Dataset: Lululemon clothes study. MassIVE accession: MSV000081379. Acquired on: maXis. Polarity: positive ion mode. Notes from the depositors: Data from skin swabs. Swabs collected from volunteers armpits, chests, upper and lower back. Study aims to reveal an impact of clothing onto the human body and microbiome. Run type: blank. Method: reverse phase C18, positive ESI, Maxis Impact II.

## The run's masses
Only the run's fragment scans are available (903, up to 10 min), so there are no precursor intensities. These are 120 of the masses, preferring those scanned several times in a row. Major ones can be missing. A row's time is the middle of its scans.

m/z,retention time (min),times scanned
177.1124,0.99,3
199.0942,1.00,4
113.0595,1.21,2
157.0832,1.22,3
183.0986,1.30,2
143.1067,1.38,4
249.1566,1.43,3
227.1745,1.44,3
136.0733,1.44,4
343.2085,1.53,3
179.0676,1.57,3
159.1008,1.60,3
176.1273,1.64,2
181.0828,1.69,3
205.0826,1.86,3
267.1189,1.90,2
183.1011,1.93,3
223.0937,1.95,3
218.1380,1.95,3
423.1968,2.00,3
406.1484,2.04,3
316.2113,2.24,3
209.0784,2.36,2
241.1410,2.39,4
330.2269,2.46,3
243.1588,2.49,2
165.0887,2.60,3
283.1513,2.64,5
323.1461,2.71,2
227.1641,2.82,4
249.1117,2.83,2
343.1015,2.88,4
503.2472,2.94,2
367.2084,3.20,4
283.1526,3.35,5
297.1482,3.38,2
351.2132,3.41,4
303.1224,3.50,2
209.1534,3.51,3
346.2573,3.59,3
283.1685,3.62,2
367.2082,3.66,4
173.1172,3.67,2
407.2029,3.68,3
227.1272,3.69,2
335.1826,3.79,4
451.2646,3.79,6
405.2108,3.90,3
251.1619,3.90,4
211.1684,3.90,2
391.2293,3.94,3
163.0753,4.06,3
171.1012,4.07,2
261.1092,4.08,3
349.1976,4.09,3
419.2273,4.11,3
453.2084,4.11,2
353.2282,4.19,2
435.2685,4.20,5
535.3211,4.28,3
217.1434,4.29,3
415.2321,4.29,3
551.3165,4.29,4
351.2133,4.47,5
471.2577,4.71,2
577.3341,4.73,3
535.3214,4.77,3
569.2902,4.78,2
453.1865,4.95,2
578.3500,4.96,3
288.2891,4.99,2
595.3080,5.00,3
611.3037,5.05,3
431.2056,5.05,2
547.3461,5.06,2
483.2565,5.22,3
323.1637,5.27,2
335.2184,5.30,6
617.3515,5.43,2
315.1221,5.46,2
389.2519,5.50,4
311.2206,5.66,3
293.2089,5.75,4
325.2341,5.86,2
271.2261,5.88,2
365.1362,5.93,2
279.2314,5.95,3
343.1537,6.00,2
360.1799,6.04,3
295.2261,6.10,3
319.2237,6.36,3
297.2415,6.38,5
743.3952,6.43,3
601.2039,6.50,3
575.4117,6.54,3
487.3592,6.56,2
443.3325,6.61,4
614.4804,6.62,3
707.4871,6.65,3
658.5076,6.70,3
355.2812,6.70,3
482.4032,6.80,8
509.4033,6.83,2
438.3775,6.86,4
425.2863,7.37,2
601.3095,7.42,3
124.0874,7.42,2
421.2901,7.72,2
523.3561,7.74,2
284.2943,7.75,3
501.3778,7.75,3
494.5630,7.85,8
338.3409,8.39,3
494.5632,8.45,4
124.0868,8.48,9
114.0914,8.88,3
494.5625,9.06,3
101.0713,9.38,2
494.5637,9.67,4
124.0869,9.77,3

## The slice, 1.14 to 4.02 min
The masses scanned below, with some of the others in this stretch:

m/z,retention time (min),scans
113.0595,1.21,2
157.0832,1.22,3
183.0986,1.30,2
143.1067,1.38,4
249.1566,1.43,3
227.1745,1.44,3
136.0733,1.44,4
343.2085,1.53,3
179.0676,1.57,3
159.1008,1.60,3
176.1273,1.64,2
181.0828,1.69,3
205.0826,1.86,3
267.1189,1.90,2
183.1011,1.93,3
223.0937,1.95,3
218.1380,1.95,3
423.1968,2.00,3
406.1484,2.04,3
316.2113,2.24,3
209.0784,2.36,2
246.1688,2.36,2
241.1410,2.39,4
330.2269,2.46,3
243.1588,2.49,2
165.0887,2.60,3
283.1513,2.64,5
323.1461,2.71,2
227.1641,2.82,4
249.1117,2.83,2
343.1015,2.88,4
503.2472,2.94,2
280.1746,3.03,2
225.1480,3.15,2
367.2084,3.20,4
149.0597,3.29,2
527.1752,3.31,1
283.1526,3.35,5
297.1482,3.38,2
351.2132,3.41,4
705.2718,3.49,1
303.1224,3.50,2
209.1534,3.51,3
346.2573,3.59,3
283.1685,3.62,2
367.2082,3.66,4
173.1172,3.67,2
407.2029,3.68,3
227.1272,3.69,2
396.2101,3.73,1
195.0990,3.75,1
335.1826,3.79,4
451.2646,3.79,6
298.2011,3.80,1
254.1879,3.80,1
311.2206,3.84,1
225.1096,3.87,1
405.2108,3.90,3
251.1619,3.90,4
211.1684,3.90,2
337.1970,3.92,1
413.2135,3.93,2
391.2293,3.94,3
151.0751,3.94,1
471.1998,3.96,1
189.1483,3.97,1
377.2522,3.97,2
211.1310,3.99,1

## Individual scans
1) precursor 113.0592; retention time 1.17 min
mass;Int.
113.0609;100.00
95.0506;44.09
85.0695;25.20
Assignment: C6H9O2+; most likely C6H8O2 as [M+H]+. No structure assigned. Confidence 0.91.
Peaks:
- m/z 113.0609 C6H9O2+ (precursor)
- m/z 95.0506 C6H7O+
Structure candidates for C6H8O2 [M+H]+, most likely first:
- 2-Hydroxy-3-methyl-2-cyclopenten-1-one, CC1=C(O)C(=O)CC1: 18%
- 2,5-Dimethylfuran-3(2H)-one, CC1=CC(=O)C(C)O1: 4%
- 1,2-Cyclohexanedione, O=C1CCCCC1=O: 4%
- none of these: 74%

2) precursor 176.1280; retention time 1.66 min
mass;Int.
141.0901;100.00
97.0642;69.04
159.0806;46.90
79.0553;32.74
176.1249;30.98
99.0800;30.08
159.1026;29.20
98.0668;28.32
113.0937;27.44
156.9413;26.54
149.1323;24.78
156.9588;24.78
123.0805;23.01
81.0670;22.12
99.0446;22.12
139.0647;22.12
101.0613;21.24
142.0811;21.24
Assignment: Composition C8H18NO3+; not identified further. Confidence 0.98.
Peaks:
- m/z 159.1026 C8H15O3+
- m/z 141.0901 C8H13O2+
- m/z 123.0805 C8H11O+
- m/z 101.0613 C5H9O2+
- m/z 99.0800 C6H11O+
- m/z 99.0446 C5H7O2+
- m/z 97.0642 C6H9O+
- m/z 79.0553 C6H7+

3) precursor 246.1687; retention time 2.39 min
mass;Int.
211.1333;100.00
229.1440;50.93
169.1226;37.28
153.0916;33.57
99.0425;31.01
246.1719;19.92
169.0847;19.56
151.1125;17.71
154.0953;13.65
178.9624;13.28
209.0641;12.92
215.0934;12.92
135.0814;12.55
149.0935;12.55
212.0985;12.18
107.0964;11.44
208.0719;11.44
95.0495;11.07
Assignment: Composition C12H24NO4+; not identified further. Confidence 0.94.
Peaks:
- m/z 246.1719 C12H24NO4+ (precursor)
- m/z 229.1440 C12H21O4+
- m/z 211.1333 C12H19O3+
- m/z 169.1226 C10H17O2+
- m/z 169.0847 C9H13O3+
- m/z 153.0916 C9H13O2+
- m/z 151.1125 C10H15O+
- m/z 135.0814 C9H11O+
- m/z 99.0425 C5H7O2+
- m/z 95.0495 C6H7O+

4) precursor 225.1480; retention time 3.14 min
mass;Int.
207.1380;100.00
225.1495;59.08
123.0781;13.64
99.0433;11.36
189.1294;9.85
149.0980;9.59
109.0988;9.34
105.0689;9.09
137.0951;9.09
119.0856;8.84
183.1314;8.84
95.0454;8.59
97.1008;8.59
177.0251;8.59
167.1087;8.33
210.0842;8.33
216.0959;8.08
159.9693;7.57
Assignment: Composition C13H21O3+; not identified further. Confidence 0.98.
Peaks:
- m/z 225.1495 C13H21O3+ (precursor)
- m/z 207.1380 C13H19O2+
- m/z 189.1294 C13H17O+
- m/z 167.1087 C10H15O2+
- m/z 149.0980 C10H13O+
- m/z 137.0951 C9H13O+
- m/z 119.0856 C9H11+
- m/z 105.0689 C8H9+
- m/z 99.0433 C5H7O2+
- m/z 97.1008 C7H13+

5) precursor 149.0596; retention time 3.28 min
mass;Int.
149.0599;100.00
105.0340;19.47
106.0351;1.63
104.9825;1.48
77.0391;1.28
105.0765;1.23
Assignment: Composition C9H9O2+; not identified further. May be an in-source fragment. Confidence 1.00.
Peaks:
- m/z 149.0599 C9H9O2+ (precursor)
- m/z 105.0340 C7H5O+
- m/z 77.0391 C6H5+

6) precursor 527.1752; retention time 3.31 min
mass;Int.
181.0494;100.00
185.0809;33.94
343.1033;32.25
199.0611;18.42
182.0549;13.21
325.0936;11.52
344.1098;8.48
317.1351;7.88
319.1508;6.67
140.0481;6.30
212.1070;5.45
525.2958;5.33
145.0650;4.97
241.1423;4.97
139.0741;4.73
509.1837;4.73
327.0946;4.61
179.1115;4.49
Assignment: C24H31O13+; most likely C24H30O13 as [M+H]+. No structure assigned. Confidence 0.92. Likely class: Tannins.
Peaks:
- m/z 343.1033 C15H19O9+
- m/z 327.0946 C11H19O11+
- m/z 325.0936 C15H17O8+
- m/z 319.1508 C18H23O5+
- m/z 317.1351 C18H21O5+
- m/z 241.1423 C13H21O4+
- m/z 199.0611 C9H11O5+
- m/z 185.0809 C9H13O4+
- m/z 181.0494 C9H9O4+
- m/z 145.0650 C10H9O+
- m/z 139.0741 C8H11O2+
Structure candidates for C24H30O13 [M+H]+, most likely first:
- COc1cc(C(=O)OCC2OC(Oc3c(OC)cc(CO)cc3OC)C(O)C(O)C2O)cc(OC)c1O (in silico): 11%
- COc1cc(C(=O)OCC2OC(Oc3cc(OC)c(OC)c(OC)c3)C(O)C(O)C2O)cc(OC)c1O: 10%
- COc1cc(OC)c(OC2OC(COC(=O)c3cc(OC)c(O)c(OC)c3)C(O)C(O)C2O)c(OC)c1 (in silico): 6%
- none of these: 73%

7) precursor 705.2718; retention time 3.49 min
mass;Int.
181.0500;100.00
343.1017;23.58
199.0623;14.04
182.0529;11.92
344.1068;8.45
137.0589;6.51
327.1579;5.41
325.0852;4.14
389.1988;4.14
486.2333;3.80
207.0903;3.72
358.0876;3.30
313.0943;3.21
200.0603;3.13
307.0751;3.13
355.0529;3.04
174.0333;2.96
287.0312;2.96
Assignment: C35H45O15+; most likely C35H44O15 as [M+H]+. No structure assigned. Confidence 0.94. Likely class: Lignan glycosides.
Peaks:
- m/z 343.1017 C15H19O9+
- m/z 327.1579 C20H23O4+
- m/z 325.0852 C22H13O3+
- m/z 199.0623 C9H11O5+
- m/z 181.0500 C9H9O4+
- m/z 137.0589 C8H9O2+
Structure candidates for C35H44O15 [M+H]+, most likely first:
- COc1cc(CC(CO)C(CO)Cc2ccc(OC3OC(COC(=O)c4cc(OC)c(O)c(OC)c4)C(O)C(O)C3O)c(OC)c2)ccc1O (in silico): 16%
- none of these: 84%

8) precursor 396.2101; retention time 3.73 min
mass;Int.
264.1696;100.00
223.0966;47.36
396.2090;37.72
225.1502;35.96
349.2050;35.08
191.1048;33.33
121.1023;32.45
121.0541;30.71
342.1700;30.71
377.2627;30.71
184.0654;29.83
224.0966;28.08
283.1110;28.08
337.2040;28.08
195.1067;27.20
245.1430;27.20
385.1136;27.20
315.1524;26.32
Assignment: Mass differences fit C5H8O4 to 264.1696. By mass alone: 121.1023 C9H13+. No formula scored well. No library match.

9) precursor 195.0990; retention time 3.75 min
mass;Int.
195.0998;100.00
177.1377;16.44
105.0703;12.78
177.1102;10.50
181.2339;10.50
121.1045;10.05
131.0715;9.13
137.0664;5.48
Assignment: Tentative composition C9H16NaO3+. A better scan would help confirm this.

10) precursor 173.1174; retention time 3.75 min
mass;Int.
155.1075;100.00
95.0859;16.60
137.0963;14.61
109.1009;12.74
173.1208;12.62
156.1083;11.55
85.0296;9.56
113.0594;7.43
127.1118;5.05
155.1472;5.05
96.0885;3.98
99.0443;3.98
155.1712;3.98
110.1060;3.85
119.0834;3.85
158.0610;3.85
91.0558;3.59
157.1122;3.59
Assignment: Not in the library, but it fragments like delta-Decalactone (CCCCCC1CCCC(=O)O1) offset by +1.9793 = +O -CH2. Formula C9H16O3, [M+H]+. The link is tentative.
Peaks:
- m/z 155.1075 C9H15O2+
- m/z 137.0963 C9H13O+
- m/z 127.1118 C8H15O+
- m/z 109.1009 C8H13+
- m/z 99.0443 C5H7O2+
- m/z 95.0859 C7H11+

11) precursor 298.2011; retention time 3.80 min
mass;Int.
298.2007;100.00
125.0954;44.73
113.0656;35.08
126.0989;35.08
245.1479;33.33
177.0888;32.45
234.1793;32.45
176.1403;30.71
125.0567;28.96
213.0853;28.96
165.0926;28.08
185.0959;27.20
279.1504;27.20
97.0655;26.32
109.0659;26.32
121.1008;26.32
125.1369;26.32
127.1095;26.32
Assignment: Tentative composition C16H28NO4+. Some main peaks are unassigned, so the spectrum may be mixed.

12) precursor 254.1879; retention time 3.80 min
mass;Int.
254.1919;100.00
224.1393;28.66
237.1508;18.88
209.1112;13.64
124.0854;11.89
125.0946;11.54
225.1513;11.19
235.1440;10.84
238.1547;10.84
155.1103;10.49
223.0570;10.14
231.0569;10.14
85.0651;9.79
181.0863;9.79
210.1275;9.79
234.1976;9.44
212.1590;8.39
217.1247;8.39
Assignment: Tentative composition C18H24N+. A better scan would help confirm this.

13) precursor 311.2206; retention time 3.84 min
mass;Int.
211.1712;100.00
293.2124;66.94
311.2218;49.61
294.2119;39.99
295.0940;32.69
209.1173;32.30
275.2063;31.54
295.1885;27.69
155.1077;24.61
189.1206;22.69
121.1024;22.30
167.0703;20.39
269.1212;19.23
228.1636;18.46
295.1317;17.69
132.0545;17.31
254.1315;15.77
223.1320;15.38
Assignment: Tentative composition C18H31O4+. Some main peaks are unassigned, so the spectrum may be mixed.

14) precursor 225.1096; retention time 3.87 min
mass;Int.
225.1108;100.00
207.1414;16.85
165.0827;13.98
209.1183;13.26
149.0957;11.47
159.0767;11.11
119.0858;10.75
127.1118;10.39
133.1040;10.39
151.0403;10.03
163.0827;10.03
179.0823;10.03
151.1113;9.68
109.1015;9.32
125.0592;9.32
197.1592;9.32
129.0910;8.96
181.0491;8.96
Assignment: Composition C10H18NaO4+; not identified further. This ion alone may not settle the call.

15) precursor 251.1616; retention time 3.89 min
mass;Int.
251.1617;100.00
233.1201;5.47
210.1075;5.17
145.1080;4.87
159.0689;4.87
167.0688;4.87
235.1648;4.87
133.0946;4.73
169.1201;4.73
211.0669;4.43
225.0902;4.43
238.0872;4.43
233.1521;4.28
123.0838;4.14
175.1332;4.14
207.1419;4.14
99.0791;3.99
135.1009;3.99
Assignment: Tentative composition C15H23O3+. A better scan would help confirm this.

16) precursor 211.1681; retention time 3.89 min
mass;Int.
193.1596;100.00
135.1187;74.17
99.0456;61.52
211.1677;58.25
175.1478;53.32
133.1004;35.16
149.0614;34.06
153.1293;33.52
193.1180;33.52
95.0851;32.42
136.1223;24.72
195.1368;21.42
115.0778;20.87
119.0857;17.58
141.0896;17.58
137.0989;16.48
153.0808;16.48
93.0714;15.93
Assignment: Tentative composition C13H23O2+. Confidence 0.81.
Peaks:
- m/z 211.1677 C13H23O2+ (precursor)
- m/z 195.1368 C12H19O2+
- m/z 193.1596 C13H21O+
- m/z 175.1478 C13H19+
- m/z 153.1293 C10H17O+
- m/z 141.0896 C8H13O2+
- m/z 135.1187 C10H15+
- m/z 133.1004 C10H13+
- m/z 99.0456 C5H7O2+
- m/z 95.0851 C7H11+
- m/z 93.0714 C7H9+

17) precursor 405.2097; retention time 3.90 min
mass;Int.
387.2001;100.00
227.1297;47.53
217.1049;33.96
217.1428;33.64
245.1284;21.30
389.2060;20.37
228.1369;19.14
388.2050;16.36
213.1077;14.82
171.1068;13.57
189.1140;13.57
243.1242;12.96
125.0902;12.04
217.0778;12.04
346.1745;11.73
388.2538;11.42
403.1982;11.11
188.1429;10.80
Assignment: Mass differences fit H2O to 387.2001. Formula candidates: C21H27F2N4O2+, score 0.79. The first would be C21H26F2N4O2 as [M+H]+. If C21H27F2N4O2+: fragment formulas: 387.2001 C21H25F2N4O+, 346.1745 C19H22F2N3O+, 245.1284 C14H17N2O2+, 217.1428 C12H17N4+, 171.1068 C4H13F2N4O+, 125.0902 C4H11F2N2+. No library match.

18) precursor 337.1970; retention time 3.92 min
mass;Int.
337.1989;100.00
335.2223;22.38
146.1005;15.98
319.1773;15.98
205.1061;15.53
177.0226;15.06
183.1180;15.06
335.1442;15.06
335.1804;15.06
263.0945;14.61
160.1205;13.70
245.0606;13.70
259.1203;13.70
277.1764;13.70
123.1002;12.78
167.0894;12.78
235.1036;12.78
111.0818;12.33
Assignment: Tentative composition C15H25N6O3+. A better scan would help confirm this.

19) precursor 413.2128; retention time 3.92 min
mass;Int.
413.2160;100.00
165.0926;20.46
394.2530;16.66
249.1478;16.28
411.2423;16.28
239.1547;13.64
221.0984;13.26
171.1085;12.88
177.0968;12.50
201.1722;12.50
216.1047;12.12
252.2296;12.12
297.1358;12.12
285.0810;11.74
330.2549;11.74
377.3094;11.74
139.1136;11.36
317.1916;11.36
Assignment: Composition C19H34NaO8+; not identified further. This ion alone may not settle the call.

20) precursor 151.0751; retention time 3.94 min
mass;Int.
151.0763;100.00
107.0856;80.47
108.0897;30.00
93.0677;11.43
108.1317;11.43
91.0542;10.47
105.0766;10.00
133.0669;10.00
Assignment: C9H11O2+; most likely C9H10O2 as [M+H]+. No structure assigned. A better scan would help confirm this. Confidence 0.89.
Peaks:
- m/z 151.0763 C9H11O2+ (precursor)
- m/z 107.0856 C8H11+
- m/z 91.0542 C7H7+
Structure candidates for C9H10O2 [M+H]+, most likely first:
- Hydrocinnamic acid, O=C(O)CCc1ccccc1: 39%
- 3,5-dimethylbenzoic acid, Cc1cc(C)cc(C(=O)O)c1: 4%
- 2'-methoxyacetophenone, COc1ccccc1C(C)=O: 4%
- 2,4-dimethylbenzoic acid, Cc1ccc(C(=O)O)c(C)c1: 3%
- none of these: 50%

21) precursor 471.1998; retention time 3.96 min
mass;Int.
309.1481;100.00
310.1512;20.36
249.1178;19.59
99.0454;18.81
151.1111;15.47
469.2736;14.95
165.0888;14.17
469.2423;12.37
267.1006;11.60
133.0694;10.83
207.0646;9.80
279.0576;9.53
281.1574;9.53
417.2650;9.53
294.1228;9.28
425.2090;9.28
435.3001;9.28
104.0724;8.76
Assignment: Tentative composition C26H31O8+. A better scan would help confirm this. Confidence 0.75.
Peaks:
- m/z 309.1481 C20H21O3+
- m/z 267.1006 C17H15O3+
- m/z 207.0646 C11H11O4+
- m/z 151.1111 C10H15O+
- m/z 99.0454 C5H7O2+

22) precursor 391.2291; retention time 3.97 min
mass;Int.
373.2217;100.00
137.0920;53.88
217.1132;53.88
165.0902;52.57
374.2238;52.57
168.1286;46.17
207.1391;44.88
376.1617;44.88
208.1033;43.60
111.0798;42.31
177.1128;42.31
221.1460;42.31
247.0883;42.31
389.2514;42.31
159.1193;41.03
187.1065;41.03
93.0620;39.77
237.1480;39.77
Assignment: Composition C19H35O8+; not identified further. A better scan would help confirm this. Some main peaks are unassigned, so the spectrum may be mixed.

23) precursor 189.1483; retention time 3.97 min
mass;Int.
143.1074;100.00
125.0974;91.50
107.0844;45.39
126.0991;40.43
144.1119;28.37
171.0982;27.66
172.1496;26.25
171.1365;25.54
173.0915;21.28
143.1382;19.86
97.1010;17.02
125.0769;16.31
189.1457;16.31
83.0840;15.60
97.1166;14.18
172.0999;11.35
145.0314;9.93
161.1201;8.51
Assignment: C10H21O3+; most likely C10H20O3 as [M+H]+. No structure assigned. A better scan would help confirm this. Confidence 0.83.
Peaks:
- m/z 171.1365 C10H19O2+
- m/z 143.1074 C8H15O2+
- m/z 125.0974 C8H13O+
- m/z 107.0844 C8H11+
- m/z 97.1010 C7H13+
- m/z 83.0840 C6H11+
Structure candidates for C10H20O3 [M+H]+, most likely first:
- r-ethyl-3-hydroxyoctanoate, CCCCCC(O)CC(=O)OCC: 25%
- ethyl 8-hydroxyoctanoate, CCOC(=O)CCCCCCCO: 8%
- CCOC(=O)CCC(C)CC(C)O (in silico): 3%
- none of these: 64%

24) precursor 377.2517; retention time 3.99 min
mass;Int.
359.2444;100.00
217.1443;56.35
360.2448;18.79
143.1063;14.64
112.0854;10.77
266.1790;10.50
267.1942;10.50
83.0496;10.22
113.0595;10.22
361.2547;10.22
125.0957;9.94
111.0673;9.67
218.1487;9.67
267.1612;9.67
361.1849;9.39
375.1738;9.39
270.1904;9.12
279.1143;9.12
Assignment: Tentative composition C19H37O7+.
Peaks:
- m/z 359.2444 C19H35O6+
- m/z 267.1942 C16H27O3+
- m/z 217.1443 C11H21O4+
- m/z 143.1063 C8H15O2+
- m/z 125.0957 C8H13O+
- m/z 113.0595 C6H9O2+
- m/z 83.0496 C5H7O+

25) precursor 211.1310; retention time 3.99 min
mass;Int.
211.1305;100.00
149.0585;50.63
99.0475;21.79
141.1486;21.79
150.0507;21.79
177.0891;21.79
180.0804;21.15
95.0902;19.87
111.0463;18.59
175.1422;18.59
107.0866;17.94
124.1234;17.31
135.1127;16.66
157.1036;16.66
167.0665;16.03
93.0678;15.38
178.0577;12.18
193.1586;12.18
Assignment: Comes out with scan 23, and the two masses fit one molecule, C10H20O3, as [M+H]+ there and [M+Na]+ here. From this scan alone: Tentative composition C12H19O3+. A better scan would help confirm this. Some main peaks are unassigned, so the spectrum may be mixed.

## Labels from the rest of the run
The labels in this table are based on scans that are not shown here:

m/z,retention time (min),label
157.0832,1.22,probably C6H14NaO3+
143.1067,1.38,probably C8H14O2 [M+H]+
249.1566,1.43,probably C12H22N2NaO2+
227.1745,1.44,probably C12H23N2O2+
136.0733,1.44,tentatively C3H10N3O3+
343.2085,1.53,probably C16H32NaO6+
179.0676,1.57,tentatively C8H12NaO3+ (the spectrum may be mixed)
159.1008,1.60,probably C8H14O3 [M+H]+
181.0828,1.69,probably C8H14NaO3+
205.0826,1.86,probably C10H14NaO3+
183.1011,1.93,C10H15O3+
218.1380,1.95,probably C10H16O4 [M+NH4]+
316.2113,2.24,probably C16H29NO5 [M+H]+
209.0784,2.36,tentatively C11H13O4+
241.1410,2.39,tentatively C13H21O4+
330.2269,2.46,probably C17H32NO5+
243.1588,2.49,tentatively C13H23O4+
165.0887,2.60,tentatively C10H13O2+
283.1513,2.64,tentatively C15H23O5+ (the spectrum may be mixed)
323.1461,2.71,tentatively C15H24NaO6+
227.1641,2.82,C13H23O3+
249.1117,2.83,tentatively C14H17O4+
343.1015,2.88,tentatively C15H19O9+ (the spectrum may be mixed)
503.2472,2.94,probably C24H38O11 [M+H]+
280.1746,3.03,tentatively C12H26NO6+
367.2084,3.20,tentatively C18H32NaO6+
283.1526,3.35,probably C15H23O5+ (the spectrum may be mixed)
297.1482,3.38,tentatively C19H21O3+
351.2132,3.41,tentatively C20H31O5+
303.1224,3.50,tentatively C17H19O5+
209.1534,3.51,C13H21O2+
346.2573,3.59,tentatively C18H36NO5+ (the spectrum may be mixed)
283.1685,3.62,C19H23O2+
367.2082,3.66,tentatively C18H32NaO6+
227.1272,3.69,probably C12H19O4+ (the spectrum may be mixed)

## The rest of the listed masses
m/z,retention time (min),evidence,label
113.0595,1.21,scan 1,probably C6H8O2 [M+H]+
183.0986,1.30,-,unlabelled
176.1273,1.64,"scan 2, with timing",probably [M+NH4]+ of the molecule that gives 159.1008 (C8H14O3)
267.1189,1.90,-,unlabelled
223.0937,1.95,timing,probably [M+Na]+ of the molecule that gives 218.1380 (C10H16O4)
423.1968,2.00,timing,probably [2M+Na]+ of the molecule that gives 218.1380 (C10H16O4)
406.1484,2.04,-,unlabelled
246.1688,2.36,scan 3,C12H24NO4+
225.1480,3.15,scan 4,C13H21O3+
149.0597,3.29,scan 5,C9H9O2+
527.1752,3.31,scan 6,probably C24H30O13 [M+H]+
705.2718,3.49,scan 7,probably C35H44O15 [M+H]+
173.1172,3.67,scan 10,probably C9H16O3 [M+H]+
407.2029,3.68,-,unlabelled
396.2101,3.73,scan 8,unlabelled
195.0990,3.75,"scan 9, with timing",probably [M+Na]+ of the molecule that gives 173.1172 (C9H16O3)
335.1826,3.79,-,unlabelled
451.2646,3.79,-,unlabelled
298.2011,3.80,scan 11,tentatively C16H28NO4+ (the spectrum may be mixed)
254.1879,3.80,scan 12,tentatively C18H24N+
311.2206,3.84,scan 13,tentatively C18H31O4+ (the spectrum may be mixed)
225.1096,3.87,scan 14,probably C10H18NaO4+
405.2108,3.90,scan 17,unlabelled
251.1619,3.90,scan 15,tentatively C15H23O3+
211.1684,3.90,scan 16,tentatively C13H23O2+
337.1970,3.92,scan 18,tentatively C15H25N6O3+
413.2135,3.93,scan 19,probably C19H34NaO8+
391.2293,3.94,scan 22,probably C19H35O8+ (the spectrum may be mixed)
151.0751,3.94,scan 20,probably C9H10O2 [M+H]+
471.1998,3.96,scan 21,tentatively C26H31O8+
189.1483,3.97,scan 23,probably C10H20O3 [M+H]+
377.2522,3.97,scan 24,tentatively C19H37O7+
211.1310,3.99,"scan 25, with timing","tentatively C12H19O3+ (the spectrum may be mixed), though it may just be [M+Na]+ of the molecule that gives 189.1483 (C10H20O3)"

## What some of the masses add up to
- At 1.60 min, 2 masses probably come from one molecule, C8H14O3: 159.1008 [M+H]+ and 176.1273 [M+NH4]+.
- At 1.95 min, 3 masses probably come from one molecule, C10H16O4: 218.1380 [M+NH4]+, 223.0937 [M+Na]+ and 423.1968 [2M+Na]+.
- At 3.67 min, 2 masses probably come from one molecule, C9H16O3: 173.1172 [M+H]+ and 195.0990 [M+Na]+.